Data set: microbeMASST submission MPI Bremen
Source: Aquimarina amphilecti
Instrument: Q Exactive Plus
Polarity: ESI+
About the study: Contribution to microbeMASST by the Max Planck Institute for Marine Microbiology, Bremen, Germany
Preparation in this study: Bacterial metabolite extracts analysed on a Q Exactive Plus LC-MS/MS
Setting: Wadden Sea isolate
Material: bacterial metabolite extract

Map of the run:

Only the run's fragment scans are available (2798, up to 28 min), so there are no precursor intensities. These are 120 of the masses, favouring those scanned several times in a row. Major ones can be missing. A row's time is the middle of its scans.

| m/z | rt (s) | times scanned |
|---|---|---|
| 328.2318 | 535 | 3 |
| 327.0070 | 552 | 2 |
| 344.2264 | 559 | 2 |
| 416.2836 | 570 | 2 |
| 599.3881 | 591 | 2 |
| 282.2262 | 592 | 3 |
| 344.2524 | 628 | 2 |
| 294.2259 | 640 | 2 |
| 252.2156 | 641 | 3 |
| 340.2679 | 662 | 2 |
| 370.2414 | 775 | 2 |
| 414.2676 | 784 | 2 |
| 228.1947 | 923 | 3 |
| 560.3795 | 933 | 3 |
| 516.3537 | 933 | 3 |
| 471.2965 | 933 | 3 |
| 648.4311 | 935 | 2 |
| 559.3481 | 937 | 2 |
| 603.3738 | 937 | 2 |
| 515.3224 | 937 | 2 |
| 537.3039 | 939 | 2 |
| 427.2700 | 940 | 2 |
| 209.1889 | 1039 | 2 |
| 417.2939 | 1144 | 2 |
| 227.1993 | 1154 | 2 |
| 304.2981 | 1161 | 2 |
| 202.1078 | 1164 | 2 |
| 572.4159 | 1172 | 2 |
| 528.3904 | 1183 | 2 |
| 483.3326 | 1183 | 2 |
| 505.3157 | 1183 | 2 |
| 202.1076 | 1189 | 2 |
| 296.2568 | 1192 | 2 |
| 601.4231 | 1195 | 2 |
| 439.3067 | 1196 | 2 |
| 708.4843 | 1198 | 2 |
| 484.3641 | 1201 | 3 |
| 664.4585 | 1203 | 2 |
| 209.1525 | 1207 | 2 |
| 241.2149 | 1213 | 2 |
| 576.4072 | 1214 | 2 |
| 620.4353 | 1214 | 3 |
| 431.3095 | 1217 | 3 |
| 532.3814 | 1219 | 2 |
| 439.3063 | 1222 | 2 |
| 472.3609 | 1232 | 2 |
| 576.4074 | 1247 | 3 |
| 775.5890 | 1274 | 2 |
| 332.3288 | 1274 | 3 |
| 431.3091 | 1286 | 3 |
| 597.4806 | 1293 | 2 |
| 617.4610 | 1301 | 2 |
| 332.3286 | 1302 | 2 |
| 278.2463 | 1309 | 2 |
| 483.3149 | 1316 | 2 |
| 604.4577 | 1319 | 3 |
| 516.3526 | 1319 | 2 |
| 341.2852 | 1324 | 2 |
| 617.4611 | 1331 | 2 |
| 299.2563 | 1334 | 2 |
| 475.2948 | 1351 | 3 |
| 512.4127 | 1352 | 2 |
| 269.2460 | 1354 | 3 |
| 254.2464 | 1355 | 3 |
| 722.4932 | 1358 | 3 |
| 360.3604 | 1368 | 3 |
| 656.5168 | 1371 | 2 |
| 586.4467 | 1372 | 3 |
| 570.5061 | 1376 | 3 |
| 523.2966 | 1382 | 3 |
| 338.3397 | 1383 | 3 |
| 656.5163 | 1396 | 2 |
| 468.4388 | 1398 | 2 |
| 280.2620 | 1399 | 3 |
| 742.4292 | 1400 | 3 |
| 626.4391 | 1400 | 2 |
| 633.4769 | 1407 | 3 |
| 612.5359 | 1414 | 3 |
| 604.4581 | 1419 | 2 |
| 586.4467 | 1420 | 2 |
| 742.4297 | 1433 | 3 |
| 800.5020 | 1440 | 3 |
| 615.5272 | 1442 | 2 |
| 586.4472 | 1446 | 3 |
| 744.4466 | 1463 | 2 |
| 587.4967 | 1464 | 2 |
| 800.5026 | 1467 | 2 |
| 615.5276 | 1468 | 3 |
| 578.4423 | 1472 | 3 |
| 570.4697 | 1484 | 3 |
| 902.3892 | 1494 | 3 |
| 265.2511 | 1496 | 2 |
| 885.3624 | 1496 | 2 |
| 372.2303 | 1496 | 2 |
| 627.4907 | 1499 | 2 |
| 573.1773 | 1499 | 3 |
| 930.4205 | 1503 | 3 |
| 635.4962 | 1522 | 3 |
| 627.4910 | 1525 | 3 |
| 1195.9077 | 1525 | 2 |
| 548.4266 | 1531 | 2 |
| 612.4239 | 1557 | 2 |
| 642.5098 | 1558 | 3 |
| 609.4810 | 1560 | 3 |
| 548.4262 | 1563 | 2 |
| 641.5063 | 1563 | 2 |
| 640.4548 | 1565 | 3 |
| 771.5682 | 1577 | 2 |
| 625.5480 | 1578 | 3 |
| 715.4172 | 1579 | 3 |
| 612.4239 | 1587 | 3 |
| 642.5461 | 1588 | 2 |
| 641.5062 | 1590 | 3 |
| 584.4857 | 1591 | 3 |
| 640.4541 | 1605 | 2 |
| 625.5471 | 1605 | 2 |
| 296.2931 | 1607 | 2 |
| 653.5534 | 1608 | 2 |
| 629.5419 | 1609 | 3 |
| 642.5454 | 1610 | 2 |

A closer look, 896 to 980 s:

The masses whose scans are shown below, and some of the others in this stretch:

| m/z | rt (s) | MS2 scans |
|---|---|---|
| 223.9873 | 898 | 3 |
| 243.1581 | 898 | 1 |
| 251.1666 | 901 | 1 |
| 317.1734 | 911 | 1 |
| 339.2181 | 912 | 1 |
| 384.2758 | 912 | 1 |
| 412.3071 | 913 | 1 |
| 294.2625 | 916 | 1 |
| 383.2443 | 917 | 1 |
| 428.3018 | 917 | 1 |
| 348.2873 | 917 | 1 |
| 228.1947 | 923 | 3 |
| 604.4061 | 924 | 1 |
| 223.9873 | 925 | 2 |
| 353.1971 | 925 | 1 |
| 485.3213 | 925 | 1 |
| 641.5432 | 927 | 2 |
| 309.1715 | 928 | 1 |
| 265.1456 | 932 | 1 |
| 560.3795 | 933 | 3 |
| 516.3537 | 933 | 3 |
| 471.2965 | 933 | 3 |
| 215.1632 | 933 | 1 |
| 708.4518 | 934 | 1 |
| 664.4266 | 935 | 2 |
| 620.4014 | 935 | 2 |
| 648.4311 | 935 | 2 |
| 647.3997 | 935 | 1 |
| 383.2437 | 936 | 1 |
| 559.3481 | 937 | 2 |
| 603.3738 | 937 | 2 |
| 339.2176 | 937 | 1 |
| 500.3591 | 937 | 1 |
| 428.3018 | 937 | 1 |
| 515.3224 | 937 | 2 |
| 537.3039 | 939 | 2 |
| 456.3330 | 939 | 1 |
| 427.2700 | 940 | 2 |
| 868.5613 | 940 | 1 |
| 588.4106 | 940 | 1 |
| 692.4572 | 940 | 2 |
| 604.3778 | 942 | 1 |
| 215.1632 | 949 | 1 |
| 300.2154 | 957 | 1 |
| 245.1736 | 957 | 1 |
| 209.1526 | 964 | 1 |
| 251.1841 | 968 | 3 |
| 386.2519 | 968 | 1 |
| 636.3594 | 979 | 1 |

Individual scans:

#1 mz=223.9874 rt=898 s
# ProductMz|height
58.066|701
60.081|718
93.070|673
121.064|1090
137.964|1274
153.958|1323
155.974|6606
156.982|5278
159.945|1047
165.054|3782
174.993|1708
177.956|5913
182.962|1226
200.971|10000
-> Likely inorganic or metal-containing ion. (p = 0.80)

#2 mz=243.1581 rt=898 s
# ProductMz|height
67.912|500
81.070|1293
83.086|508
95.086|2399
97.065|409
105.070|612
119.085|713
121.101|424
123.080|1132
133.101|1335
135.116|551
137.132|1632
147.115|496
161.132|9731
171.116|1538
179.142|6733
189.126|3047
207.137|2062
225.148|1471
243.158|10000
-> Tentatively the lipid FA 13:2;O2 (C13H22O4, [M+H]+). (p = 0.51).
Peaks:
- 81.070: C6H9+ (C7H14O4 lost)
- 83.086: C6H11+ (C7H12O4 lost)
- 95.086: C7H11+ (C6H12O4 lost)
- 97.065: C6H9O+ (C7H14O3 lost)
- 105.070: C8H9+
- 119.085: C9H11+
- 121.101: C9H13+ (C4H10O4 lost)
- 123.080: C8H11O+ (C5H12O3 lost)
- 133.101: C10H13+
- 135.116: C10H15+ (C3H8O4 lost)
- 137.132: C10H17+ (C3H6O4 lost)
- 161.132: C12H17+
- 171.116: C13H15+
- 179.142: C12H19O+ (CH2O2 + H2O lost)
- 189.126: C13H17O+ (3 H2O lost)
- 207.137: C13H19O2+ (2 H2O lost)
- 225.148: C13H21O3+ (H2O lost)
- 243.158: C13H23O4+ precursor

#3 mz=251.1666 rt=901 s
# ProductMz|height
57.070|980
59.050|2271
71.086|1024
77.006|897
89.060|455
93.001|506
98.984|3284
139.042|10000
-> Fragments with one fitting formula: 71.086 C5H11+, 59.050 C3H7O+. No formula scored well. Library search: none.

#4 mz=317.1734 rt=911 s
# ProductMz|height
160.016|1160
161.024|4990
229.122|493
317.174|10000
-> Tentative composition C14H30NaO4S+. (p = 0.54).
Peaks:
- 229.122: C10H22NaO2S+ (C4H8O2 lost)
- 317.174: C14H30NaO4S+ precursor

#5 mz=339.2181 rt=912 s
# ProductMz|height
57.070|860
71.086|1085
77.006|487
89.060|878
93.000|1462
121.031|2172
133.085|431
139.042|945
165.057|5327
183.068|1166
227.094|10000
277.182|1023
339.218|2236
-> C16H35O5S+; most likely C16H34O5S as [M+H]+. No structure assigned. (p = 0.72).
Peaks:
- 57.070: C4H9+
- 71.086: C5H11+
- 77.006: C2H5OS+
- 89.060: C4H9O2+
- 93.000: C2H5O2S+
- 121.031: C4H9O2S+
- 133.085: C6H13O3+
- 139.042: C4H11O3S+
- 165.057: C6H13O3S+ (C10H22O2 lost)
- 183.068: C6H15O4S+ (C10H20O lost)
- 227.094: C8H19O5S+ (C8H16 lost)
- 277.182: C14H29O3S+ (C2H6O2 lost)
- 339.218: C16H35O5S+ precursor

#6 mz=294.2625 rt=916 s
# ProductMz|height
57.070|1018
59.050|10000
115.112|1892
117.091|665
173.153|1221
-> Tentative composition C15H36NO4+. (p = 0.60).
Structure candidates for C15H32O4 [M+NH4]+, most likely first:
- 1-[2-[2-(2-ethoxypropoxy)propoxy]propoxy]butane, CCCCOCC(C)OCC(C)OCC(C)OCC: 0.17
- CCCCOC(C)COC(C)COC(C)COCC: 0.04
- not listed: 0.79
Peaks:
- 57.070: C4H9+
- 59.050: C3H7O+
- 115.112: C7H15O+
- 117.091: C6H13O2+

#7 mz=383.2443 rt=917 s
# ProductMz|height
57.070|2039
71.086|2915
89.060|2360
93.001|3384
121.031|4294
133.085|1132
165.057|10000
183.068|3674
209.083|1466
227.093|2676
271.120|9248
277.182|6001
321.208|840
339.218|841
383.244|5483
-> Tentative composition C18H39O6S+. Possibly formed in the source. (p = 0.78).
Peaks:
- 57.070: C4H9+
- 71.086: C5H11+
- 89.060: C4H9O2+
- 93.001: C2H5O2S+
- 121.031: C4H9O2S+
- 133.085: C6H13O3+
- 165.057: C6H13O3S+
- 183.068: C6H15O4S+
- 209.083: C8H17O4S+ (C10H22O2 lost)
- 271.120: C10H23O6S+ (C8H16 lost)
- 321.208: C16H33O4S+ (C2H6O2 lost)
- 339.218: C16H35O5S+ (C2H4O lost)
- 383.244: C18H39O6S+ precursor

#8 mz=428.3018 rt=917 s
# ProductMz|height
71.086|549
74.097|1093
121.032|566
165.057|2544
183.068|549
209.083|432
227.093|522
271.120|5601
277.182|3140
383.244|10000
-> Fragments with one fitting formula: 74.097 C4H12N+, 71.086 C5H11+. No formula scored well. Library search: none.

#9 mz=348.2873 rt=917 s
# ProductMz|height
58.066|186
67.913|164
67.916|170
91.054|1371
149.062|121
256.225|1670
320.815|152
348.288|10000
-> Fragments with one fitting formula: 91.054 C7H7+, 58.066 C3H8N+. Often a marker: 91.054 (benzyl or tropylium); isomers are possible. No formula scored well. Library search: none.

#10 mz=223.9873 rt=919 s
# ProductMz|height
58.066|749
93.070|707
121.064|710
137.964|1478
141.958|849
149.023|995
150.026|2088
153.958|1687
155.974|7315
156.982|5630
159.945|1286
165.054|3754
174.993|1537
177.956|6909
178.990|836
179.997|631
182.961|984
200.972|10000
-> Likely inorganic or metal-containing ion. (p = 0.80)

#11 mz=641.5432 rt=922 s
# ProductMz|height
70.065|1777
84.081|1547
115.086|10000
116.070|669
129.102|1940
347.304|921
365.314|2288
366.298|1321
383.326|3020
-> C37H73N2O6+; most likely C37H72N2O6 as [M+H]+. No structure assigned. (p = 0.90).
Structure candidates for C37H72N2O6 [M+H]+, most likely first:
- CC(C)CCCCCCCCCCCC(CC(=O)NC(CCCN)C(=O)O)OC(=O)CC(O)CCCCCCCCCC(C)C (in silico): 0.12
- CC(C)CCCCCCCCCCCC(O)CC(=O)NC(CCCN)C(=O)OC(CCCCCCCCCC(C)C)CC(=O)O (in silico): 0.04
- not listed: 0.84
Peaks:
- 70.065: C4H8N+
- 84.081: C5H10N+
- 115.086: C5H11N2O+
- 116.070: C5H10NO2+
- 129.102: C6H13N2O+
- 347.304: C22H39N2O+
- 366.298: C22H40NO3+
- 383.326: C22H43N2O3+

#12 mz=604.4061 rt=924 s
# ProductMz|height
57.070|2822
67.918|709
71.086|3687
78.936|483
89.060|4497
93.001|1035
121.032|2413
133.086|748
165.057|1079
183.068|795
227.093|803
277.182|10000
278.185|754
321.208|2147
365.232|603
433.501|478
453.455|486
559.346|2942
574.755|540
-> Tentative composition C28H62NO10S+. A better scan would help confirm this. (p = 0.66).
Peaks:
- 57.070: C4H9+
- 71.086: C5H11+
- 89.060: C4H9O2+
- 93.001: C2H5O2S+
- 121.032: C4H9O2S+
- 133.086: C6H13O3+
- 165.057: C6H13O3S+
- 183.068: C6H15O4S+
- 277.182: C20H23N+•

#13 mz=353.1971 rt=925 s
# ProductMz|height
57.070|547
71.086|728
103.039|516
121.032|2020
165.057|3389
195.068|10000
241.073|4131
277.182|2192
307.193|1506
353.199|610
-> Tentative composition C16H33O6S+. (p = 0.51).
Peaks:
- 57.070: C4H9+
- 71.086: C5H11+
- 103.039: C4H7O3+
- 121.032: C4H9O2S+
- 165.057: C6H13O3S+ (C10H20O3 lost)
- 195.068: C7H15O4S+ (C9H18O2 lost)
- 277.182: C14H29O3S+ (C2H4O3 lost)
- 307.193: C15H31O4S+ (CH2O2 lost)
- 353.199: C16H33O6S+ precursor

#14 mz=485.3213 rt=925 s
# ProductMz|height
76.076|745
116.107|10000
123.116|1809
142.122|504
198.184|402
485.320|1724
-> Tentative composition C25H45N2O7+. (p = 0.76).
Peaks:
- 76.076: C3H10NO+
- 116.107: C6H14NO+
- 123.116: C9H15+
- 142.122: C8H16NO+
- 198.184: C12H24NO+
- 485.320: C25H45N2O7+ precursor

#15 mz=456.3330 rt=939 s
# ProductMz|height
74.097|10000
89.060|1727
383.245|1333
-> Fragments with one fitting formula: 89.060 C4H9O2+, 74.097 C4H12N+. Often a marker: 89.060 (polyethylene glycol unit); isomers are possible. No formula scored well. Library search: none.

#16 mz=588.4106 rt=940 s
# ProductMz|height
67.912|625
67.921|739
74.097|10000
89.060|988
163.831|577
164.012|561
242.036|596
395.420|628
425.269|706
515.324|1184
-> Fragments with one fitting formula: 89.060 C4H9O2+, 74.097 C4H12N+. No formula scored well. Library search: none.

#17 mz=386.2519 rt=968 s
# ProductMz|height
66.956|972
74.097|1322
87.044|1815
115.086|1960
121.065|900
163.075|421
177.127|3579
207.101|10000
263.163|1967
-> Tentatively Cc1cc(CCC(=O)OCCOCCOCCO)cc(C(C)(C)C)c1O (C20H32O6, [M+NH4]+). (p = 0.69). Class: Benzene and substituted derivatives.
Structure candidates for C20H32O6 [M+NH4]+, most likely first:
- Cc1cc(CCC(=O)OCCOCCOCCO)cc(C(C)(C)C)c1O: 0.69
- not listed: 0.31
Peaks:
- 87.044: C4H7O2+
- 121.065: C8H9O+
- 163.075: C10H11O2+
- 177.127: C12H17O+
- 207.101: C12H15O3+

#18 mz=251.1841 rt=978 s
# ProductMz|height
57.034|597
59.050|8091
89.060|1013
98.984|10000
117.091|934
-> Composition C12H27O5+; not identified further. Some main peaks are unassigned, so the spectrum may be mixed.

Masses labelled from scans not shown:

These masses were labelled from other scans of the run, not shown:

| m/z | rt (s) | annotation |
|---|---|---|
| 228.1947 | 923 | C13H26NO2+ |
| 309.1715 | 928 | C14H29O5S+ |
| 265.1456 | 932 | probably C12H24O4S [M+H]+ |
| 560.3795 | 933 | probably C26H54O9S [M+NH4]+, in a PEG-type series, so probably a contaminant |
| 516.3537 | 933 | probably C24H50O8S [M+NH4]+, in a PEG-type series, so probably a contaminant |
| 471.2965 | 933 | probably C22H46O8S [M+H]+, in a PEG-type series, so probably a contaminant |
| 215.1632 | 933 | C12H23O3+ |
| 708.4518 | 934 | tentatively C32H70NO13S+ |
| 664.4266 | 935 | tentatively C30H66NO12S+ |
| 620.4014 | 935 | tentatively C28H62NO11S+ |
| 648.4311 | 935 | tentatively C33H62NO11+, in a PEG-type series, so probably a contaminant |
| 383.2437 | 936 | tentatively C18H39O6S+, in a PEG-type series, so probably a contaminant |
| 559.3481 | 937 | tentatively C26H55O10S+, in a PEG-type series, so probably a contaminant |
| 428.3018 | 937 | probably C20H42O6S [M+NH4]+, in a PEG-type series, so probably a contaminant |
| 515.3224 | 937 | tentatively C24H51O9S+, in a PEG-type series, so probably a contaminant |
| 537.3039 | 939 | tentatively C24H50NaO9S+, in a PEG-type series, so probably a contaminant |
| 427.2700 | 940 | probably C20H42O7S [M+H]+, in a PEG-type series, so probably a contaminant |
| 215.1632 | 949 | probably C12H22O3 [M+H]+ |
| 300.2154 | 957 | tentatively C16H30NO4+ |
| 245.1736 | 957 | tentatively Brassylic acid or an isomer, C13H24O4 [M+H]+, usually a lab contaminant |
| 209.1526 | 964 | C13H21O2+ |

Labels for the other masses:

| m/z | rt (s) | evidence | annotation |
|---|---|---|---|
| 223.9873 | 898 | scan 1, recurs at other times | probably an inorganic or metal-containing ion (perhaps background, or a peak's tail) |
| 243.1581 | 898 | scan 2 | tentatively FA 13:2;O2, C13H22O4 [M+H]+ |
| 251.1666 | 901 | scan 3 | unknown |
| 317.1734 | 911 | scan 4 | tentatively C14H30NaO4S+ |
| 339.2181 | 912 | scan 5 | probably C16H34O5S [M+H]+, in a PEG-type series, so probably a contaminant |
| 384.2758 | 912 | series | likely an ethoxylated polymer, in a series with steps of C2H4O |
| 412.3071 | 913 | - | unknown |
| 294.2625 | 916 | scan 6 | tentatively C15H36NO4+ |
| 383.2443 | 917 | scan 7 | tentatively C18H39O6S+, in a PEG-type series, so probably a contaminant |
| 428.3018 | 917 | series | likely an ethoxylated polymer, in a series with steps of C2H4O |
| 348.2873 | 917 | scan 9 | unknown |
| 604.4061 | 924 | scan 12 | tentatively C28H62NO10S+, in a PEG-type series, so probably a contaminant |
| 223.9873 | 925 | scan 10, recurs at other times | probably an inorganic or metal-containing ion (perhaps background, or a peak's tail) |
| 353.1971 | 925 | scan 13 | tentatively C16H33O6S+ |
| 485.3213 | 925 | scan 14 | tentatively C25H45N2O7+ |
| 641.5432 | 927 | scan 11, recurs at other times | probably C37H72N2O6 [M+H]+ (perhaps background, or a peak's tail) |
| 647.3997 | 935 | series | likely an ethoxylated polymer, in a series with steps of C2H4O |
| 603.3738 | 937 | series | likely an ethoxylated polymer, in a series with steps of C2H4O |
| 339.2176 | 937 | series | likely an ethoxylated polymer, in a series with steps of C2H4O |
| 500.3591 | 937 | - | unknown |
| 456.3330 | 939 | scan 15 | unknown |
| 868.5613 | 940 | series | likely an ethoxylated polymer, in a series with steps of C2H4O |
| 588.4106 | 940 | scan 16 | unknown |
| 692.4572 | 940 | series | likely an ethoxylated polymer, in a series with steps of C2H4O |
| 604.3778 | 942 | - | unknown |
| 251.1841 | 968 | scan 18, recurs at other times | probably C12H27O5+ (the spectrum may be mixed) (perhaps background, or a peak's tail) |
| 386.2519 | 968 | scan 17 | tentatively Cc1cc(CCC(=O)OCCOCCOCCO)cc(C(C)(C)C)c1O, C20H32O6 [M+NH4]+, usually a lab contaminant |
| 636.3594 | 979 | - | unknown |